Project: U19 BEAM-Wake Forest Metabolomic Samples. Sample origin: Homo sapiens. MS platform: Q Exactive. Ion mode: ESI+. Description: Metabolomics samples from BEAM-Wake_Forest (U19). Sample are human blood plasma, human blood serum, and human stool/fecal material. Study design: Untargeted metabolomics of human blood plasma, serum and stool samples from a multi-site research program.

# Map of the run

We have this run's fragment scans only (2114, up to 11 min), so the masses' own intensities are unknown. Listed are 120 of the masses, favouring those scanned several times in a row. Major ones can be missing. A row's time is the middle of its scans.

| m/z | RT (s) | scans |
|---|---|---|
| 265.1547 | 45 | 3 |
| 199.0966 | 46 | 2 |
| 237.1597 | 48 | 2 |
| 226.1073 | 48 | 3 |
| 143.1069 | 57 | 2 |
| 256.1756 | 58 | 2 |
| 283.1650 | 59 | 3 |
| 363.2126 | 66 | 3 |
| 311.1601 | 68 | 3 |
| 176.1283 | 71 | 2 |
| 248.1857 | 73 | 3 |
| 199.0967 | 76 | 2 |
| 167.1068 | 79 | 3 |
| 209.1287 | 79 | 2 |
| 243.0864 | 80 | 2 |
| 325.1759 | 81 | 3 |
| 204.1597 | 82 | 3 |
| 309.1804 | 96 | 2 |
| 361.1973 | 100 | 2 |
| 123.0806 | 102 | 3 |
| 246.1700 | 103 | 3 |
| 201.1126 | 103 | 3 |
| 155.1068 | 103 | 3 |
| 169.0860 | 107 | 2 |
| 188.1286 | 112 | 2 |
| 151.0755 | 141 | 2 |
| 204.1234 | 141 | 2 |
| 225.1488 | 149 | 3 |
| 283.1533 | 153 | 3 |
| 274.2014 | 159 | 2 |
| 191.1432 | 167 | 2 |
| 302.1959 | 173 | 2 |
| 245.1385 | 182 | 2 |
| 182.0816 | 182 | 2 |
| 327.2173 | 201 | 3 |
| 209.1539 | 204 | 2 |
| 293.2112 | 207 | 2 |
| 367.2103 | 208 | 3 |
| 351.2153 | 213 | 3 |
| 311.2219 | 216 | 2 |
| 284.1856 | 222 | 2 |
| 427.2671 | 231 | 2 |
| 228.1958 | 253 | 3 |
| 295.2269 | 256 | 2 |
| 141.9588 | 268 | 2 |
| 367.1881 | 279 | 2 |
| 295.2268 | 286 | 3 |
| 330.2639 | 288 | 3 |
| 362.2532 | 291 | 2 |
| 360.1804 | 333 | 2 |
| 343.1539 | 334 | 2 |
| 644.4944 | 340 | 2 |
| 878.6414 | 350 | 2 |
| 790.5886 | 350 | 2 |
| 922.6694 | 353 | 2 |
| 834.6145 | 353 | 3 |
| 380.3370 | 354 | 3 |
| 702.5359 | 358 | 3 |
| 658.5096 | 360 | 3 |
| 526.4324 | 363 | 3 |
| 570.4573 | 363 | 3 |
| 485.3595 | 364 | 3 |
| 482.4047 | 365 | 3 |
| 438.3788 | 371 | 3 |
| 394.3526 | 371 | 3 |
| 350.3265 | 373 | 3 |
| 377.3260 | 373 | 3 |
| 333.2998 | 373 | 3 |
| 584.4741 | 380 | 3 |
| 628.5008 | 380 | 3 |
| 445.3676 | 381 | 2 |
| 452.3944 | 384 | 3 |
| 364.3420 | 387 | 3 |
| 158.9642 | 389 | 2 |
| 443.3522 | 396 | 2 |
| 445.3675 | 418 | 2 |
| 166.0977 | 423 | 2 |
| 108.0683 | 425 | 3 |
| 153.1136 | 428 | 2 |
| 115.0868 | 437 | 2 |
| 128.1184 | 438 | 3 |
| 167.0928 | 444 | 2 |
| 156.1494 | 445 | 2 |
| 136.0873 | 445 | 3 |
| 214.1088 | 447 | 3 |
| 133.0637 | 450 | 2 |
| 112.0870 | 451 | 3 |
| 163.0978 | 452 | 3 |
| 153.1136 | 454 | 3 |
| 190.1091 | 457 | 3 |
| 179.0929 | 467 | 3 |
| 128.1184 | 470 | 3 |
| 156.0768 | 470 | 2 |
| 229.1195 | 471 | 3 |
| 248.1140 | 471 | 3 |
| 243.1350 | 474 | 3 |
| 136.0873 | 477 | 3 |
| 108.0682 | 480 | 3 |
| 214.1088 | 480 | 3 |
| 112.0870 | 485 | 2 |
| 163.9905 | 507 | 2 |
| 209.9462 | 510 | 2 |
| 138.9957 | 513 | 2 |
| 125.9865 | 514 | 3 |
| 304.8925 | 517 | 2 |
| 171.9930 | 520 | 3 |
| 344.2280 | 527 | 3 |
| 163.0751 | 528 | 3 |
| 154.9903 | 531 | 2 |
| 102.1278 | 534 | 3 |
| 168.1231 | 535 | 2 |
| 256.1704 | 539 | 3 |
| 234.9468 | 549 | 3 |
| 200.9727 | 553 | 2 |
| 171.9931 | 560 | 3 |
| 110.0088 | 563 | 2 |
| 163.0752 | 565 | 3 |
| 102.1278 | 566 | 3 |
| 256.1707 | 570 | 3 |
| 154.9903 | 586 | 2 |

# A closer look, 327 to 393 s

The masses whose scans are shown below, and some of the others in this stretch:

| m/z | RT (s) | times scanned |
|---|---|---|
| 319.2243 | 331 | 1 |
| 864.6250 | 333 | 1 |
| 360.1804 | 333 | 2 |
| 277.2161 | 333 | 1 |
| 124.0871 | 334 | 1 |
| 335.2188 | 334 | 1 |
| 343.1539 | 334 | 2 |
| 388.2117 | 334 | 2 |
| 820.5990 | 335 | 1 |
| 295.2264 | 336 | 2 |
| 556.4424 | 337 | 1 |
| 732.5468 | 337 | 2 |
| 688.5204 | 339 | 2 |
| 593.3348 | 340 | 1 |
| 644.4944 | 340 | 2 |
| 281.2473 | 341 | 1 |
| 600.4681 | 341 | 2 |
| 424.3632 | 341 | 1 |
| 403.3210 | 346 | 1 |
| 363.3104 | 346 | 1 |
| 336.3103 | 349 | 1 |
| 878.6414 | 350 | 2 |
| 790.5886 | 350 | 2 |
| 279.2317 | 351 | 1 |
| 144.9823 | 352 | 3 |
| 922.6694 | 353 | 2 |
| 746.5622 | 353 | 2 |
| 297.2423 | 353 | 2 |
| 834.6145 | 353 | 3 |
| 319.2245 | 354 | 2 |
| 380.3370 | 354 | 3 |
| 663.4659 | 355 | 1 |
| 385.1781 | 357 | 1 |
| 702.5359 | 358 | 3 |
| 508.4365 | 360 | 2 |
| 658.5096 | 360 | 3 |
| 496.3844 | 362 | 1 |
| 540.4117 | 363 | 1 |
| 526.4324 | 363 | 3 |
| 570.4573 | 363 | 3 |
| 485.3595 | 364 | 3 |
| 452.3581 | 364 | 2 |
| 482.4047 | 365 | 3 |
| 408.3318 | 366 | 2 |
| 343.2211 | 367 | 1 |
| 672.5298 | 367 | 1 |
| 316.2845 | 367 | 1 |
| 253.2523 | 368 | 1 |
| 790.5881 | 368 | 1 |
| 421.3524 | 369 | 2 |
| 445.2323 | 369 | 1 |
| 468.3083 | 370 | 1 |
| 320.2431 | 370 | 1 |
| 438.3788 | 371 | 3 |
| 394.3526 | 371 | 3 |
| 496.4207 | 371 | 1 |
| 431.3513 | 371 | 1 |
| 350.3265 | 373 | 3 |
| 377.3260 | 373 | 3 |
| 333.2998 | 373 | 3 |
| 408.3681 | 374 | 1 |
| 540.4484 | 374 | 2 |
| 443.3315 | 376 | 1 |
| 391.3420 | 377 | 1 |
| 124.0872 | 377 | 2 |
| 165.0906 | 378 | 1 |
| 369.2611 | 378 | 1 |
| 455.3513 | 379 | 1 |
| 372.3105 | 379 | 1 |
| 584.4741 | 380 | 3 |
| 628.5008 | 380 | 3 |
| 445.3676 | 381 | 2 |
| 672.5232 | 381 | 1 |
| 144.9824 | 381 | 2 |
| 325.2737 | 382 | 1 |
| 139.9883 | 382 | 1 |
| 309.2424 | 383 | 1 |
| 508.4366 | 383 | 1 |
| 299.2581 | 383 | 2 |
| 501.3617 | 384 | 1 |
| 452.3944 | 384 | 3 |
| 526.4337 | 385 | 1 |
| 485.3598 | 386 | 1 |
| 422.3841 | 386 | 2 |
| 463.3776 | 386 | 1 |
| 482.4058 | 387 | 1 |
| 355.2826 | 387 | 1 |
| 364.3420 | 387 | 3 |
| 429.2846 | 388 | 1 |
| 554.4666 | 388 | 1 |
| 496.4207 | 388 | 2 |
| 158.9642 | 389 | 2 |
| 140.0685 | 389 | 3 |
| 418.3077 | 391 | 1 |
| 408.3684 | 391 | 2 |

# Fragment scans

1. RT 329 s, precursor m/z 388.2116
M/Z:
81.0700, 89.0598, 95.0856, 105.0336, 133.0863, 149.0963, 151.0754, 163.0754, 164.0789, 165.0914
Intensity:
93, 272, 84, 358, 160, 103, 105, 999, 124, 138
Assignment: Ion formula probably C22H30NO5+. (p = 0.71).
Peak assignments:
  m/z 81.0700 C6H9+
  m/z 95.0856 C7H11+
  m/z 105.0336 C7H5O+
  m/z 149.0963 C10H13O+
  m/z 151.0754 C9H11O2+
  m/z 163.0754 C10H11O2+
  m/z 165.0914 C10H13O2+

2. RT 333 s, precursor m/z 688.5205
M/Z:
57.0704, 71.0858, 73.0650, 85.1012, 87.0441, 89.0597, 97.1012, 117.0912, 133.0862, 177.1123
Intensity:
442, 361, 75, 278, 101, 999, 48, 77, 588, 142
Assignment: [M+NH4]+ of C34H70O12; a weak lead is CCCCCCCCCCCCOCCOCCOCCOCCOCCOCCOCCOCCOCCOCCOCCO or something close to it. (p = 0.57).
Peak assignments:
  m/z 57.0704 C4H9+
  m/z 71.0858 C5H11+
  m/z 73.0650 C4H9O+
  m/z 85.1012 C6H13+
  m/z 87.0441 C4H7O2+
  m/z 89.0597 C4H9O2+
  m/z 97.1012 C7H13+
  m/z 117.0912 C6H13O2+
  m/z 133.0862 C6H13O3+
  m/z 177.1123 C8H17O4+

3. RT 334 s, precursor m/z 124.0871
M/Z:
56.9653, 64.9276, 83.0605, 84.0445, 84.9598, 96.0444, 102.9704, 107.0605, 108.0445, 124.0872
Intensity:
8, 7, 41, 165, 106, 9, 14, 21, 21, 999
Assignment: Ion formula probably C6H10N3+.

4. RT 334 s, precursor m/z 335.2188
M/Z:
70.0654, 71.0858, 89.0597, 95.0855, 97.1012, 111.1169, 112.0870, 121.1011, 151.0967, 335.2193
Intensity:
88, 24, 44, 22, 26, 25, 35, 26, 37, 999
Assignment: Small ions: 151.0967 C6H15O4+, 121.1011 C9H13+, 112.0870 C5H10N3+, 111.1169 C8H15+, 97.1012 C7H13+, 95.0855 C7H11+, 89.0597 C4H9O2+, 71.0858 C5H11+, 70.0654 C4H8N+.

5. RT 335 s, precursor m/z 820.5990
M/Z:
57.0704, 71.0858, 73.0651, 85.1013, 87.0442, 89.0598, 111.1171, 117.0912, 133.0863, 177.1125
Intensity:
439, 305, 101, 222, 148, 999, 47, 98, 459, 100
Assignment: Likely formula C40H82O15 ([M+NH4]+, ion C40H86NO15+). (p = 0.88).
Possible structures for C40H82O15 [M+NH4]+ (probability):
  CCCCCCCCCCCCOCCOCCOCCOCCOCCOCCOCCOCCOCCOCCOCCOCCOCCOCCO (0.42)
  none of these (0.58)
Peak assignments:
  m/z 57.0704 C4H9+
  m/z 71.0858 C5H11+
  m/z 73.0651 C4H9O+
  m/z 85.1013 C6H13+
  m/z 87.0442 C4H7O2+
  m/z 89.0598 C4H9O2+
  m/z 111.1171 C8H15+
  m/z 117.0912 C6H13O2+
  m/z 133.0863 C6H13O3+
  m/z 177.1125 C8H17O4+

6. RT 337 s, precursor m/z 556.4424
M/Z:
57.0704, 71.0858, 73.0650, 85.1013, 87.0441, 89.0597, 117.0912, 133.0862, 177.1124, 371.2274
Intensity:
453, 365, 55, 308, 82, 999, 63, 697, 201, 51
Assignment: Likely Octaethylene glycol monododecyl ether, CCCCCCCCCCCCOCCOCCOCCOCCOCCOCCOCCOCCO or a close isomer (C28H58O9, [M+NH4]+). (p = 0.74).
Peak assignments:
  m/z 57.0704 C4H9+
  m/z 71.0858 C5H11+
  m/z 73.0650 C4H9O+
  m/z 85.1013 C6H13+
  m/z 87.0441 C4H7O2+
  m/z 89.0597 C4H9O2+
  m/z 117.0912 C6H13O2+
  m/z 133.0862 C6H13O3+
  m/z 177.1124 C8H17O4+
  m/z 371.2274 C16H35O9+

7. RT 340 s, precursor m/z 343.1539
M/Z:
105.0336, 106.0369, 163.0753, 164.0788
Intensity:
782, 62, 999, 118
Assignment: [M+H]+ of C20H22O5; best candidate, uncertain: Di(propylene glycol) dibenzoate, CC(COCC(C)OC(=O)c1ccccc1)OC(=O)c1ccccc1. (p = 0.61).
Possible structures for C20H22O5 [M+H]+ (probability):
  Di(propylene glycol) dibenzoate, CC(COCC(C)OC(=O)c1ccccc1)OC(=O)c1ccccc1 (0.61)
  2-(2-benzoyloxypropoxy)propyl benzoate, CC(COC(=O)c1ccccc1)OCC(C)OC(=O)c1ccccc1 (0.11)
  3-(3-benzoyloxypropoxy)propyl benzoate, O=C(OCCCOCCCOC(=O)c1ccccc1)c1ccccc1 (0.10)
  2-(1-benzoyloxypropan-2-yloxy)propyl benzoate, CC(COC(=O)c1ccccc1)OC(C)COC(=O)c1ccccc1 (0.09)
  none of these (0.09)
Peak assignments:
  m/z 105.0336 C7H5O+
  m/z 163.0753 C10H11O2+

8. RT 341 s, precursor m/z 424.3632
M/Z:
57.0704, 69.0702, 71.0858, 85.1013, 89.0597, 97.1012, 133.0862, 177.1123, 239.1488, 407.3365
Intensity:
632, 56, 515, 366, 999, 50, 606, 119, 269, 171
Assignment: [M+NH4]+ of C22H46O6; a weak lead is Laureth-5, CCCCCCCCCCCCOCCOCCOCCOCCOCCO or something close to it. (p = 0.69).
Peak assignments:
  m/z 57.0704 C4H9+
  m/z 69.0702 C5H9+
  m/z 71.0858 C5H11+
  m/z 85.1013 C6H13+
  m/z 97.1012 C7H13+
  m/z 239.1488 C10H23O6+
  m/z 407.3365 C22H47O6+

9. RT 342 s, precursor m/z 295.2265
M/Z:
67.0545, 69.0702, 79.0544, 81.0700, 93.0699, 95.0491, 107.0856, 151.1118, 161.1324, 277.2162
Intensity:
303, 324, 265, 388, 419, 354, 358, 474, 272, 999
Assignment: Likely formula C18H30O3 ([M+H]+, ion C18H31O3+). (p = 0.99).
Peak assignments:
  m/z 67.0545 C5H7+
  m/z 69.0702 C5H9+
  m/z 79.0544 C6H7+
  m/z 81.0700 C6H9+
  m/z 93.0699 C7H9+
  m/z 95.0491 C6H7O+
  m/z 107.0856 C8H11+
  m/z 151.1118 C10H15O+
  m/z 161.1324 C12H17+
  m/z 277.2162 C18H29O2+

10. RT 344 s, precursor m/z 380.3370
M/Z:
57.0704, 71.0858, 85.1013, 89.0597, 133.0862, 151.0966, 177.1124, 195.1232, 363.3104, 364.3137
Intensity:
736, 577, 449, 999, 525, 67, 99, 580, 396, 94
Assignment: Likely 3,6,9,12-Tetraoxatetracosan-1-ol, CCCCCCCCCCCCOCCOCCOCCOCCO or a close isomer (C20H42O5, [M+NH4]+). (p = 0.79). Class: Organooxygen compounds.
Peak assignments:
  m/z 57.0704 C4H9+
  m/z 71.0858 C5H11+
  m/z 85.1013 C6H13+
  m/z 151.0966 C6H15O4+
  m/z 195.1232 C8H19O5+
  m/z 363.3104 C20H43O5+

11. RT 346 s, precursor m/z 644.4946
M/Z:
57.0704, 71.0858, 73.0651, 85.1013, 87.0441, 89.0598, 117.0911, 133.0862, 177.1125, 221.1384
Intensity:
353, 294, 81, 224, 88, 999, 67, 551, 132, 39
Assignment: [M+NH4]+ of C32H66O11; a weak lead is CCCCCCCCCCCCOCCOCCOCCOCCOCCOCCOCCOCCOCCOCCO or something close to it. (p = 0.54).
Peak assignments:
  m/z 57.0704 C4H9+
  m/z 71.0858 C5H11+
  m/z 73.0651 C4H9O+
  m/z 85.1013 C6H13+
  m/z 87.0441 C4H7O2+
  m/z 89.0598 C4H9O2+
  m/z 117.0911 C6H13O2+
  m/z 133.0862 C6H13O3+
  m/z 177.1125 C8H17O4+

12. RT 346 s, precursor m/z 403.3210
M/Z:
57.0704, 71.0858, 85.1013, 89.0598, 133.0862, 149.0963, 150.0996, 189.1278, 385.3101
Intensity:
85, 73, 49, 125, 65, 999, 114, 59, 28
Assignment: Ion formula probably C26H43O3+. (p = 0.65).
Peak assignments:
  m/z 57.0704 C4H9+
  m/z 71.0858 C5H11+
  m/z 85.1013 C6H13+
  m/z 149.0963 C10H13O+
  m/z 189.1278 C13H17O+

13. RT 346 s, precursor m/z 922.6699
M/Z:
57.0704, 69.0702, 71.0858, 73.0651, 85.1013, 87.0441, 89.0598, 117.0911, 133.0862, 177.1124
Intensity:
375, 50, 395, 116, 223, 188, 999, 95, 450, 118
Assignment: [M+NH4]+ of C45H92O17; a weak lead is CCCCCCCCCCCCCOCCOCCOCCOCCOCCOCCOCCOCCOCCOCCOCCOCCOCCOCCOCCOCCO or something close to it. (p = 0.51).
Possible structures for C45H92O17 [M+NH4]+ (probability):
  CCCCCCCCCCCCCOCCOCCOCCOCCOCCOCCOCCOCCOCCOCCOCCOCCOCCOCCOCCOCCO (0.33)
  CC(C)CCCCCCCCCCOCCOCCOCCOCCOCCOCCOCCOCCOCCOCCOCCOCCOCCOCCOCCOCCO (0.09)
  none of these (0.58)
Peak assignments:
  m/z 57.0704 C4H9+
  m/z 69.0702 C5H9+
  m/z 71.0858 C5H11+
  m/z 73.0651 C4H9O+
  m/z 85.1013 C6H13+
  m/z 87.0441 C4H7O2+
  m/z 89.0598 C4H9O2+
  m/z 117.0911 C6H13O2+
  m/z 133.0862 C6H13O3+
  m/z 177.1124 C8H17O4+

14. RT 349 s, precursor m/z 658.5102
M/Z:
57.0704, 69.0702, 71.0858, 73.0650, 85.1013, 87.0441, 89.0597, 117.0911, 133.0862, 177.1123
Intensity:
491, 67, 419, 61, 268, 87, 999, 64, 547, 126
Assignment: [M+NH4]+ of C33H68O11; a weak lead is C13-Alcohol-10-ethoxylate, CCCCCCCCCCCCCOCCOCCOCCOCCOCCOCCOCCOCCOCCOCCO or something close to it. (p = 0.52).
Possible structures for C33H68O11 [M+NH4]+ (probability):
  C13-Alcohol-10-ethoxylate, CCCCCCCCCCCCCOCCOCCOCCOCCOCCOCCOCCOCCOCCOCCO (0.38)
  CC(C)CCCCCCCCCCOCCOCCOCCOCCOCCOCCOCCOCCOCCOCCO (0.04)
  none of these (0.58)
Peak assignments:
  m/z 57.0704 C4H9+
  m/z 69.0702 C5H9+
  m/z 71.0858 C5H11+
  m/z 73.0650 C4H9O+
  m/z 85.1013 C6H13+
  m/z 87.0441 C4H7O2+
  m/z 89.0597 C4H9O2+
  m/z 117.0911 C6H13O2+
  m/z 133.0862 C6H13O3+
  m/z 177.1123 C8H17O4+

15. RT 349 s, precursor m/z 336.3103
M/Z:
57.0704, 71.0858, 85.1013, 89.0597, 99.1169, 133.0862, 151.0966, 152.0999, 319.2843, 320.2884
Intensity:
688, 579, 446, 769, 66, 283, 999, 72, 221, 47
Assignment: Likely Triethylene Glycol Monododecyl Ether, CCCCCCCCCCCCOCCOCCOCCO or a close isomer (C18H38O4, [M+NH4]+). (p = 0.79).
Peak assignments:
  m/z 57.0704 C4H9+
  m/z 71.0858 C5H11+
  m/z 85.1013 C6H13+
  m/z 99.1169 C7H15+
  m/z 151.0966 C6H15O4+
  m/z 319.2843 C18H39O4+

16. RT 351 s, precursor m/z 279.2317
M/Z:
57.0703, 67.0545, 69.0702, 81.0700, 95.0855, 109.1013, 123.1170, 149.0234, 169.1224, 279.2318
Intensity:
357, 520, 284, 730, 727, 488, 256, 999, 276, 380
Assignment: The ion is C18H31O2+. (p = 1.00).
Peak assignments:
  m/z 57.0703 C4H9+
  m/z 67.0545 C5H7+
  m/z 69.0702 C5H9+
  m/z 81.0700 C6H9+
  m/z 95.0855 C7H11+
  m/z 109.1013 C8H13+
  m/z 123.1170 C9H15+
  m/z 169.1224 C10H17O2+
  m/z 279.2318 C18H31O2+ (precursor)

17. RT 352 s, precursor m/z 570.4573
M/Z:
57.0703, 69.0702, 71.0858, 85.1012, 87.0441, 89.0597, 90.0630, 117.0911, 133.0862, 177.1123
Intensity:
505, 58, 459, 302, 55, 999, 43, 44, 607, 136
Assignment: [M+NH4]+ of C29H60O9; a weak lead is CCCCCCCCCCCCCOCCOCCOCCOCCOCCOCCOCCOCCO or something close to it. (p = 0.52). Class: Organooxygen compounds.
Possible structures for C29H60O9 [M+NH4]+ (probability):
  CCCCCCCCCCCCCOCCOCCOCCOCCOCCOCCOCCOCCO (0.41)
  CC(C)CCCCCCCCCCOCCOCCOCCOCCOCCOCCOCCOCCO (0.10)
  none of these (0.49)
Peak assignments:
  m/z 57.0703 C4H9+
  m/z 69.0702 C5H9+
  m/z 71.0858 C5H11+
  m/z 85.1012 C6H13+
  m/z 87.0441 C4H7O2+
  m/z 89.0597 C4H9O2+
  m/z 117.0911 C6H13O2+
  m/z 133.0862 C6H13O3+
  m/z 177.1123 C8H17O4+

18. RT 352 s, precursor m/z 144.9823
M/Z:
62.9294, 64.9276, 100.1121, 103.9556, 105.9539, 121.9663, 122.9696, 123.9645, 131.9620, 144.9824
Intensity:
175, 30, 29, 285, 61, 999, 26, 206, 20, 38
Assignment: Reads as inorganic or metal-containing ion. (p = 0.80)

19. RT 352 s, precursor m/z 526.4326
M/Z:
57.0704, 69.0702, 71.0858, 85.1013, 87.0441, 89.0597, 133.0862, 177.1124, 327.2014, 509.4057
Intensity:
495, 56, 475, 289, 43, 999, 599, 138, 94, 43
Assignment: [M+NH4]+ of C27H56O8; a weak lead is CCCCCCCCCCCCCOCCOCCOCCOCCOCCOCCOCCO or something close to it. (p = 0.69).
Peak assignments:
  m/z 57.0704 C4H9+
  m/z 69.0702 C5H9+
  m/z 71.0858 C5H11+
  m/z 85.1013 C6H13+
  m/z 87.0441 C4H7O2+
  m/z 327.2014 C14H31O8+
  m/z 509.4057 C27H57O8+

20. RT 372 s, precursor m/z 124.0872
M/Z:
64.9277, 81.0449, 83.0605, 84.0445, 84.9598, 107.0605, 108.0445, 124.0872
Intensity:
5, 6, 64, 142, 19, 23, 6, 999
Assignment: Ion formula probably C6H10N3+.

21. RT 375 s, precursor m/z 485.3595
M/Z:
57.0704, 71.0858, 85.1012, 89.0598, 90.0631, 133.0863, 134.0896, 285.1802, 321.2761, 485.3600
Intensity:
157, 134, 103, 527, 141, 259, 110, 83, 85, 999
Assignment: Likely formula C29H50O4 ([M+Na]+, ion C29H50NaO4+). Another ion of the same compound would help confirm this. (p = 0.84).
Peak assignments:
  m/z 57.0704 C4H9+
  m/z 71.0858 C5H11+
  m/z 85.1012 C6H13+
  m/z 321.2761 C19H38NaO2+
  m/z 485.3600 C29H50NaO4+ (precursor)

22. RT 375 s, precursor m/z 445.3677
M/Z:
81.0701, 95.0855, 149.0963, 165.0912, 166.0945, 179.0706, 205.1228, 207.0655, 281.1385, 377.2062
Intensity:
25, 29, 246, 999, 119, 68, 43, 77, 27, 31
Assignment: Likely formula C29H48O3 ([M+H]+, ion C29H49O3+). (p = 0.78).
Possible structures for C29H48O3 [M+H]+ (probability):
  Cc1c(C)c2c(c(C)c1O)CC(=O)C(C)(CCCC(C)CCCC(C)CCCC(C)C)O2 (0.06)
  Cc1c(C)c2c(c(C)c1O)CCC(C)(CCCC(C)CCCC(C)CCCC(C)C=O)O2 (in silico) (0.03)
  Cc1c(C)c2c(c(C)c1O)CCC(C)(C(=O)CCC(C)CCCC(C)CCCC(C)C)O2 (in silico) (0.03)
  none of these (0.88)
Peak assignments:
  m/z 149.0963 C10H13O+
  m/z 165.0912 C10H13O2+
  m/z 179.0706 C10H11O3+
  m/z 205.1228 C13H17O2+

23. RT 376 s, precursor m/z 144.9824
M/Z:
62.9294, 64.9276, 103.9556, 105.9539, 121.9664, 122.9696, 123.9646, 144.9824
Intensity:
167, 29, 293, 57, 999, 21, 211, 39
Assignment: Reads as inorganic or metal-containing ion. (p = 0.80)

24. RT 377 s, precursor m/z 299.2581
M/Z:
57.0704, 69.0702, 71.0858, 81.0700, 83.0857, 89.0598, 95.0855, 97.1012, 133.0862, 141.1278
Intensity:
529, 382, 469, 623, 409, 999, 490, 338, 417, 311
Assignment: Likely formula C18H34O3 ([M+H]+, ion C18H35O3+). (p = 0.80). Class: Fatty Acyls.
Peak assignments:
  m/z 57.0704 C4H9+
  m/z 69.0702 C5H9+
  m/z 71.0858 C5H11+
  m/z 81.0700 C6H9+
  m/z 83.0857 C6H11+
  m/z 95.0855 C7H11+
  m/z 97.1012 C7H13+
  m/z 141.1278 C9H17O+

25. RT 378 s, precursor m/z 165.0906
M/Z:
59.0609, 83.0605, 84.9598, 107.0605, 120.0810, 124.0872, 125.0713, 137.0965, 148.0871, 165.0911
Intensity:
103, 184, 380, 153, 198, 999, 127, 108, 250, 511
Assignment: Losses from the precursor: CO to 137.0965. Small ions: 148.0871 C8H10N3+, 137.0965 C9H13O+, 125.0713 C6H9N2O+, 124.0872 C6H10N3+, 120.0810 C8H10N+, 107.0605 C6H7N2+, 59.0609 C2H7N2+.

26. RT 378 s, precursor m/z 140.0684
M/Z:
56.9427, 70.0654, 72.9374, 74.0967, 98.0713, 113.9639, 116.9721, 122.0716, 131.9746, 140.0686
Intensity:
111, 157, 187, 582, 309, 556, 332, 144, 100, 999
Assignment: Small ions: 98.0713 C4H8N3+, 70.0654 C4H8N+.

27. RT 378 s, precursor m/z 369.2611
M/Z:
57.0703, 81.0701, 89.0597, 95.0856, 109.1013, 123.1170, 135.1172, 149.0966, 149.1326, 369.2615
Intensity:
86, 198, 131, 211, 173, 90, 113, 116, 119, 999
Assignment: Likely formula C19H38O5 ([M+Na]+, ion C19H38NaO5+). Another ion of the same compound would help confirm this. (p = 0.73).
Peak assignments:
  m/z 57.0703 C4H9+
  m/z 81.0701 C6H9+
  m/z 95.0856 C7H11+
  m/z 109.1013 C8H13+
  m/z 123.1170 C9H15+
  m/z 135.1172 C10H15+
  m/z 149.0966 C10H13O+
  m/z 149.1326 C11H17+
  m/z 369.2615 C19H38NaO5+ (precursor)

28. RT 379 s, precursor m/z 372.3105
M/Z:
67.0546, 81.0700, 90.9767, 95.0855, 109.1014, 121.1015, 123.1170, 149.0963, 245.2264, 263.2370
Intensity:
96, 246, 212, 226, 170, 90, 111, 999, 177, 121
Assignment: [M+NH4]+ of MG 18:2, C21H38O4. (p = 0.95).
Peak assignments:
  m/z 67.0546 C5H7+
  m/z 81.0700 C6H9+
  m/z 95.0855 C7H11+
  m/z 109.1014 C8H13+
  m/z 121.1015 C9H13+
  m/z 123.1170 C9H15+
  m/z 149.0963 C10H13O+
  m/z 245.2264 C18H29+
  m/z 263.2370 C18H31O+

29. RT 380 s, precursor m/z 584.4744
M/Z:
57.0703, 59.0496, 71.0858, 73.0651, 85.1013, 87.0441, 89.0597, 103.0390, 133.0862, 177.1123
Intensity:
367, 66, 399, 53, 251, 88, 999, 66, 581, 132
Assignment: [M+NH4]+ of C30H62O9; a weak lead is CCCCCCCCCCCCCCOCCOCCOCCOCCOCCOCCOCCOCCO or something close to it. (p = 0.51).
Peak assignments:
  m/z 57.0703 C4H9+
  m/z 59.0496 C3H7O+
  m/z 71.0858 C5H11+
  m/z 73.0651 C4H9O+
  m/z 85.1013 C6H13+
  m/z 87.0441 C4H7O2+
  m/z 89.0597 C4H9O2+
  m/z 103.0390 C4H7O3+
  m/z 133.0862 C6H13O3+
  m/z 177.1123 C8H17O4+

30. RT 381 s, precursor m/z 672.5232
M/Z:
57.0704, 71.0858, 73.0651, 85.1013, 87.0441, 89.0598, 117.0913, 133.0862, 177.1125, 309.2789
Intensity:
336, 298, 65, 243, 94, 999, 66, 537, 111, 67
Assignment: [M+NH4]+ of C34H70O11; a weak lead is CCCCCCCCCCCCCCOCCOCCOCCOCCOCCOCCOCCOCCOCCOCCO or something close to it. (p = 0.58).
Peak assignments:
  m/z 57.0704 C4H9+
  m/z 71.0858 C5H11+
  m/z 73.0651 C4H9O+
  m/z 85.1013 C6H13+
  m/z 87.0441 C4H7O2+
  m/z 89.0598 C4H9O2+
  m/z 117.0913 C6H13O2+
  m/z 133.0862 C6H13O3+
  m/z 177.1125 C8H17O4+
  m/z 309.2789 C20H37O2+

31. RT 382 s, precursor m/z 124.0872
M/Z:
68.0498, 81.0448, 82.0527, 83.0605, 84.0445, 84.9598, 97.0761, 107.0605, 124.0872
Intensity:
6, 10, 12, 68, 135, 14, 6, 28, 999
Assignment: The ion is C6H10N3+.

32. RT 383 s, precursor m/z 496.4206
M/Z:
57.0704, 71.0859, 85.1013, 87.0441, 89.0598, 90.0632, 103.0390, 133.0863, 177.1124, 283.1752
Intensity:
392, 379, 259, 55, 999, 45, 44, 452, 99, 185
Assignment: [M+NH4]+ of C26H54O7; a weak lead is 3,6,9,12,15,18-Hexaoxadotriacontan-1-ol, CCCCCCCCCCCCCCOCCOCCOCCOCCOCCOCCO or something close to it. (p = 0.58).
Peak assignments:
  m/z 57.0704 C4H9+
  m/z 71.0859 C5H11+
  m/z 85.1013 C6H13+
  m/z 87.0441 C4H7O2+
  m/z 103.0390 C4H7O3+
  m/z 283.1752 C12H27O7+

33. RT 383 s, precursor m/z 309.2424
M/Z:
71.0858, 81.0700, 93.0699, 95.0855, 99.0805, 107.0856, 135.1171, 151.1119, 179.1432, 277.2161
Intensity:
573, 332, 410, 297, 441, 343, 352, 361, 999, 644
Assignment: The ion is C19H33O3+. (p = 1.00). Class: Fatty Acyls.
Peak assignments:
  m/z 71.0858 C5H11+
  m/z 81.0700 C6H9+
  m/z 93.0699 C7H9+
  m/z 95.0855 C7H11+
  m/z 99.0805 C6H11O+
  m/z 107.0856 C8H11+
  m/z 135.1171 C10H15+
  m/z 151.1119 C10H15O+
  m/z 179.1432 C12H19O+
  m/z 277.2161 C18H29O2+

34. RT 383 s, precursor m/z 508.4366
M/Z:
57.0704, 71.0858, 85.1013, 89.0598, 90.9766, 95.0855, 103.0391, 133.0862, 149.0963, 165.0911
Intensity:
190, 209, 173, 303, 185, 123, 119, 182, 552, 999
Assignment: Ion formula probably C31H58NO4+. (p = 0.51).
Peak assignments:
  m/z 57.0704 C4H9+
  m/z 71.0858 C5H11+
  m/z 85.1013 C6H13+
  m/z 95.0855 C7H11+
  m/z 103.0391 C4H7O3+
  m/z 149.0963 C10H13O+
  m/z 165.0911 C10H13O2+

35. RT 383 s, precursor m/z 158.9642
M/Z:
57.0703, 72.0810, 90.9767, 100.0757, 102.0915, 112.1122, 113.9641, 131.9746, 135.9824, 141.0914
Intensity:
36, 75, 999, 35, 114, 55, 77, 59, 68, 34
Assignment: Reads as salt cluster ion. A better scan would help confirm this. (p = 0.78)

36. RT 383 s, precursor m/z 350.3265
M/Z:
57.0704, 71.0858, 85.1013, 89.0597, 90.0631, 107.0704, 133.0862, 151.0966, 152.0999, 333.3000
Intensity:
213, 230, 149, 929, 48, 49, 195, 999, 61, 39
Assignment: [M+NH4]+ of C19H40O4; a weak lead is 2-[2-(2-tridecoxyethoxy)ethoxy]ethanol, CCCCCCCCCCCCCOCCOCCOCCO or something close to it. (p = 0.59). Class: Organooxygen compounds.
Peak assignments:
  m/z 57.0704 C4H9+
  m/z 71.0858 C5H11+
  m/z 85.1013 C6H13+
  m/z 107.0704 C4H11O3+
  m/z 151.0966 C6H15O4+

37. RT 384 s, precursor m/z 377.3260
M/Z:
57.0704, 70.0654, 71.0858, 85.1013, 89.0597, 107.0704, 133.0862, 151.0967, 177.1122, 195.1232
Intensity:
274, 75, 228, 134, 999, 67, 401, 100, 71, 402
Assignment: [M+H]+ of C21H44O5; a weak lead is 2-[2-[2-(2-tridecoxyethoxy)ethoxy]ethoxy]ethanol, CCCCCCCCCCCCCOCCOCCOCCOCCO or something close to it. (p = 0.57).
Peak assignments:
  m/z 57.0704 C4H9+
  m/z 71.0858 C5H11+
  m/z 85.1013 C6H13+
  m/z 107.0704 C4H11O3+
  m/z 151.0967 C6H15O4+
  m/z 195.1232 C8H19O5+

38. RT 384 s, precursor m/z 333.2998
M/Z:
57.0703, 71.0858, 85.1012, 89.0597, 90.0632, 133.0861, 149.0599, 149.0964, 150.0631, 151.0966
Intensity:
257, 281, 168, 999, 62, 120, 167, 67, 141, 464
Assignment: Appears at about the same time as scan 36, and the two masses fit one molecule, C19H40O4, as [M+NH4]+ there and [M+H]+ here. [M+H]+ of C19H40O4; a weak lead is 2-[2-(2-tridecoxyethoxy)ethoxy]ethanol, CCCCCCCCCCCCCOCCOCCOCCO or something close to it. (p = 0.63). Class: Organooxygen compounds.
Peak assignments:
  m/z 57.0703 C4H9+
  m/z 71.0858 C5H11+
  m/z 85.1012 C6H13+
  m/z 151.0966 C6H15O4+

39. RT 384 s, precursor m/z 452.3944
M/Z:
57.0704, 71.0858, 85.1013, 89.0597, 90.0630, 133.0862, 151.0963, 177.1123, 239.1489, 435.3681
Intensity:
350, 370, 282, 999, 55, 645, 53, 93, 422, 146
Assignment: [M+NH4]+ of C24H50O6; a weak lead is CCCCCCCCCCCCCCOCCOCCOCCOCCOCCO or something close to it. (p = 0.55).
Peak assignments:
  m/z 57.0704 C4H9+
  m/z 71.0858 C5H11+
  m/z 85.1013 C6H13+
  m/z 151.0963 C6H15O4+
  m/z 239.1489 C10H23O6+
  m/z 435.3681 C24H51O6+

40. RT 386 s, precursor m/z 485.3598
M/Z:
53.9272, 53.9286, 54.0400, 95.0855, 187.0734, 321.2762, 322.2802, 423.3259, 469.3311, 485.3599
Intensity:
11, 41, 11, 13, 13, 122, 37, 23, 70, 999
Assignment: The ion is C29H50NaO4+. Another ion of the same compound would help confirm this.

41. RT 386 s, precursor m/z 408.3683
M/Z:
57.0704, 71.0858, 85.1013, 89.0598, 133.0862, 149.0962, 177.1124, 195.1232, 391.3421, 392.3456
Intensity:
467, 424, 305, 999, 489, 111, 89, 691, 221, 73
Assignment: [M+NH4]+ of C22H46O5; a weak lead is 2-[2-[2-(2-tetradecoxyethoxy)ethoxy]ethoxy]ethanol, CCCCCCCCCCCCCCOCCOCCOCCOCCO or something close to it. (p = 0.68). Class: Organooxygen compounds.
Peak assignments:
  m/z 57.0704 C4H9+
  m/z 71.0858 C5H11+
  m/z 85.1013 C6H13+
  m/z 149.0962 C10H13O+
  m/z 195.1232 C8H19O5+
  m/z 391.3421 C22H47O5+

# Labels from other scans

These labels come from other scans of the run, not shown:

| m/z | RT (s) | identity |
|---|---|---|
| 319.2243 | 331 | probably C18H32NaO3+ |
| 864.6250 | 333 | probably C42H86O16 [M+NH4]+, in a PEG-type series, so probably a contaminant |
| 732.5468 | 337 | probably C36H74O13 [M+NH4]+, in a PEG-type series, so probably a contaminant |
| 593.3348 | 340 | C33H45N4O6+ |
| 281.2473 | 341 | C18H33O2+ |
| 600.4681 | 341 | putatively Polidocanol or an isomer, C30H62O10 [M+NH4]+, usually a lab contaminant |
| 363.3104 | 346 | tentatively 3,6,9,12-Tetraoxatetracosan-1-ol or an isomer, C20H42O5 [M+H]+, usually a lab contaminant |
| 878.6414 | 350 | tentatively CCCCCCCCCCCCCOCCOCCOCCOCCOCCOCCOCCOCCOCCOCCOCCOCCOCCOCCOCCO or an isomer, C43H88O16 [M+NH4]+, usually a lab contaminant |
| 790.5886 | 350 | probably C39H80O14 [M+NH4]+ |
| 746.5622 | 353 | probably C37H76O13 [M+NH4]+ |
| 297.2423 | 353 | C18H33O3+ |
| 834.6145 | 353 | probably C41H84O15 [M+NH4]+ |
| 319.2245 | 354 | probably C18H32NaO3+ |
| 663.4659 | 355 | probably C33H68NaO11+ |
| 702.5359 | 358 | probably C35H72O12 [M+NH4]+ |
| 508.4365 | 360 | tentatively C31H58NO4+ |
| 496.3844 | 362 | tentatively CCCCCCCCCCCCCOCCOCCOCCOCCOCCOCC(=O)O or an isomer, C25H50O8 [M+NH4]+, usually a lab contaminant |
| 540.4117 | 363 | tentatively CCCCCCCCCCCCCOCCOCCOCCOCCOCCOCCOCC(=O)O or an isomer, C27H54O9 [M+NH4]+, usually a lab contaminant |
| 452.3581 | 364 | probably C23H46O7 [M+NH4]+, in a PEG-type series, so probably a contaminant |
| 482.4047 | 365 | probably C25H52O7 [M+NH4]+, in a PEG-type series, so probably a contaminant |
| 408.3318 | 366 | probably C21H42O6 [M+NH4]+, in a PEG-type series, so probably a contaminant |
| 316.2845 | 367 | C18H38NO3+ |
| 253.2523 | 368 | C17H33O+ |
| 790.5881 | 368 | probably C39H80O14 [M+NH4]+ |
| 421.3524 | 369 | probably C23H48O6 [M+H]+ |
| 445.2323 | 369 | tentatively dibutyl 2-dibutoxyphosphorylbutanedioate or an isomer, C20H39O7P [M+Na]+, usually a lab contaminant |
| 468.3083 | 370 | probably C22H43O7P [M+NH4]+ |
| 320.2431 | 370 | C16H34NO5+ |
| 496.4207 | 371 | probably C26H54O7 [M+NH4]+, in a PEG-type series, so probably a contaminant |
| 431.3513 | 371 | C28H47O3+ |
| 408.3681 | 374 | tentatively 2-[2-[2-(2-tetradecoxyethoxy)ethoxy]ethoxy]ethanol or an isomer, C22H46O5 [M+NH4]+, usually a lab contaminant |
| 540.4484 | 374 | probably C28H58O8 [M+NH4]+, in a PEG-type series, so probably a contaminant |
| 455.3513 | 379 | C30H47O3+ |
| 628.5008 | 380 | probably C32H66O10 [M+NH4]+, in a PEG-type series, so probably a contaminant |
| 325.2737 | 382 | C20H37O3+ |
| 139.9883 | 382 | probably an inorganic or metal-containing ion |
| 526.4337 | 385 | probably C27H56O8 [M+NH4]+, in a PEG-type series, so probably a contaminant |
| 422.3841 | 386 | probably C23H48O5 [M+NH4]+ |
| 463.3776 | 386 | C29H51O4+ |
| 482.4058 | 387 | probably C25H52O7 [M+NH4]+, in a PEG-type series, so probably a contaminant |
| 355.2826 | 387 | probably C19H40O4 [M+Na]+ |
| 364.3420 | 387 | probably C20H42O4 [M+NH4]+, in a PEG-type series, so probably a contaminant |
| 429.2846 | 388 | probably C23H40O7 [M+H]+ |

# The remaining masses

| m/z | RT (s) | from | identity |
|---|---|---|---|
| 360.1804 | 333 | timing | probably [M+NH4]+ of the molecule that gives 343.1539 (tentatively Di(propylene glycol) dibenzoate), usually a lab contaminant |
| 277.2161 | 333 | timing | probably [M+H-H2O]+ of the molecule that gives 295.2264 (C18H30O3) |
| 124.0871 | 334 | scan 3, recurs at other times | tentatively C6H10N3+ (perhaps background, or a peak's tail) |
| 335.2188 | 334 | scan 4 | unknown |
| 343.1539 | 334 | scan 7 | tentatively Di(propylene glycol) dibenzoate, C20H22O5 [M+H]+, usually a lab contaminant |
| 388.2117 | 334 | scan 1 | tentatively C22H30NO5+ |
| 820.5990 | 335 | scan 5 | probably C40H82O15 [M+NH4]+, in a PEG-type series, so probably a contaminant |
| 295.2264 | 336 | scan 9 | probably C18H30O3 [M+H]+ |
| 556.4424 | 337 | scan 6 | likely Octaethylene glycol monododecyl ether or an isomer, C28H58O9 [M+NH4]+, usually a lab contaminant |
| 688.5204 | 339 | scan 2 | tentatively CCCCCCCCCCCCOCCOCCOCCOCCOCCOCCOCCOCCOCCOCCOCCO or an isomer, C34H70O12 [M+NH4]+, usually a lab contaminant |
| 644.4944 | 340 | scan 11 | tentatively CCCCCCCCCCCCOCCOCCOCCOCCOCCOCCOCCOCCOCCOCCO or an isomer, C32H66O11 [M+NH4]+, usually a lab contaminant |
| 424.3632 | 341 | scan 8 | tentatively Laureth-5 or an isomer, C22H46O6 [M+NH4]+, usually a lab contaminant |
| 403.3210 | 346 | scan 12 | tentatively C26H43O3+ |
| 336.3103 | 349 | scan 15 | likely Triethylene Glycol Monododecyl Ether or an isomer, C18H38O4 [M+NH4]+, usually a lab contaminant |
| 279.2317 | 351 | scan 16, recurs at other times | C18H31O2+ (perhaps background, or a peak's tail) |
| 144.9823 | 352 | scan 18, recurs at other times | probably an inorganic or metal-containing ion (perhaps background, or a peak's tail) |
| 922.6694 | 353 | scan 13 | tentatively CCCCCCCCCCCCCOCCOCCOCCOCCOCCOCCOCCOCCOCCOCCOCCOCCOCCOCCOCCOCCO or an isomer, C45H92O17 [M+NH4]+, usually a lab contaminant |
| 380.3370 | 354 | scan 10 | likely 3,6,9,12-Tetraoxatetracosan-1-ol or an isomer, C20H42O5 [M+NH4]+, usually a lab contaminant |
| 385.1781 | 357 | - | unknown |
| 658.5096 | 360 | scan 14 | tentatively C13-Alcohol-10-ethoxylate or an isomer, C33H68O11 [M+NH4]+, usually a lab contaminant |
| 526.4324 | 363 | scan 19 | tentatively CCCCCCCCCCCCCOCCOCCOCCOCCOCCOCCOCCO or an isomer, C27H56O8 [M+NH4]+, usually a lab contaminant |
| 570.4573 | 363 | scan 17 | tentatively CCCCCCCCCCCCCOCCOCCOCCOCCOCCOCCOCCOCCO or an isomer, C29H60O9 [M+NH4]+, usually a lab contaminant |
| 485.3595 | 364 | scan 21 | probably C29H50O4 [M+Na]+ |
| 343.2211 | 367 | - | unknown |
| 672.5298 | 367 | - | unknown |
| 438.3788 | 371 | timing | probably [M+NH4]+ of the molecule that gives 421.3524 (C23H48O6) |
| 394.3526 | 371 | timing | probably [M+NH4]+ of the molecule that gives 377.3260 (C21H44O5), usually a lab contaminant |
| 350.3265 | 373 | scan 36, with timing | probably [M+NH4]+ of the molecule that gives 333.2998 (tentatively 2-[2-(2-tridecoxyethoxy)ethoxy]ethanol or an isomer), usually a lab contaminant |
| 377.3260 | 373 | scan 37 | tentatively 2-[2-[2-(2-tridecoxyethoxy)ethoxy]ethoxy]ethanol or an isomer, C21H44O5 [M+H]+, usually a lab contaminant |
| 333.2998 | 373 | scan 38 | tentatively 2-[2-(2-tridecoxyethoxy)ethoxy]ethanol or an isomer, C19H40O4 [M+H]+, usually a lab contaminant |
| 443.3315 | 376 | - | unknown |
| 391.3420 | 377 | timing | probably [M+H]+ of the molecule that gives 408.3681 (C22H46O5), usually a lab contaminant |
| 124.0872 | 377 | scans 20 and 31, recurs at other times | tentatively C6H10N3+ (perhaps background, or a peak's tail) |
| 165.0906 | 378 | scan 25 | unknown |
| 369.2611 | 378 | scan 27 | probably C19H38O5 [M+Na]+ |
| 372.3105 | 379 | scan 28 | MG 18:2, C21H38O4 [M+NH4]+ |
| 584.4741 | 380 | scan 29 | tentatively CCCCCCCCCCCCCCOCCOCCOCCOCCOCCOCCOCCOCCO or an isomer, C30H62O9 [M+NH4]+, usually a lab contaminant |
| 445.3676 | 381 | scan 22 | probably C29H48O3 [M+H]+ |
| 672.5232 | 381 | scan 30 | tentatively CCCCCCCCCCCCCCOCCOCCOCCOCCOCCOCCOCCOCCOCCOCCO or an isomer, C34H70O11 [M+NH4]+, usually a lab contaminant |
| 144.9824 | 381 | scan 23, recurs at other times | probably an inorganic or metal-containing ion (perhaps background, or a peak's tail) |
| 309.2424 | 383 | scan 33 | C19H33O3+ |
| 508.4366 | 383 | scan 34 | tentatively C31H58NO4+ |
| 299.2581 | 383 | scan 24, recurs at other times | probably C18H34O3 [M+H]+ (perhaps background, or a peak's tail) |
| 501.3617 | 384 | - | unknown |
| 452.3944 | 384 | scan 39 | tentatively CCCCCCCCCCCCCCOCCOCCOCCOCCOCCO or an isomer, C24H50O6 [M+NH4]+, usually a lab contaminant |
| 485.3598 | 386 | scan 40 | probably C29H50NaO4+ |
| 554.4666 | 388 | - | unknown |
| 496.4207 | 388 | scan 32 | tentatively 3,6,9,12,15,18-Hexaoxadotriacontan-1-ol or an isomer, C26H54O7 [M+NH4]+, usually a lab contaminant |
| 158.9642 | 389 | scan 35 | probably a salt cluster ion |
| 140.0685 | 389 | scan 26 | unknown |
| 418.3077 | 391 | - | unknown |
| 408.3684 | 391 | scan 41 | tentatively 2-[2-[2-(2-tetradecoxyethoxy)ethoxy]ethoxy]ethanol or an isomer, C22H46O5 [M+NH4]+, usually a lab contaminant |

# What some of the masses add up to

- At 334 s, 2 masses probably come from one molecule, tentatively Di(propylene glycol) dibenzoate (C20H22O5), usually a lab contaminant: 343.1539 [M+H]+ and 360.1804 [M+NH4]+.
- At 336 s, 2 masses probably come from one molecule, C18H30O3: 295.2264 [M+H]+ and 277.2161 [M+H-H2O]+.
- At 369 s, 2 masses probably come from one molecule, C23H48O6: 421.3524 [M+H]+ and 438.3788 [M+NH4]+.
- At 373 s, 2 masses probably come from one molecule, tentatively 2-[2-[2-(2-tridecoxyethoxy)ethoxy]ethoxy]ethanol or an isomer (C21H44O5), usually a lab contaminant: 377.3260 [M+H]+ and 394.3526 [M+NH4]+.
- At 373 s, 2 masses probably come from one molecule, tentatively 2-[2-(2-tridecoxyethoxy)ethoxy]ethanol or an isomer (C19H40O4), usually a lab contaminant: 333.2998 [M+H]+ and 350.3265 [M+NH4]+.
- At 374 s, 2 masses probably come from one molecule, tentatively 2-[2-[2-(2-tetradecoxyethoxy)ethoxy]ethoxy]ethanol or an isomer (C22H46O5), usually a lab contaminant: 408.3681 [M+NH4]+ and 391.3420 [M+H]+.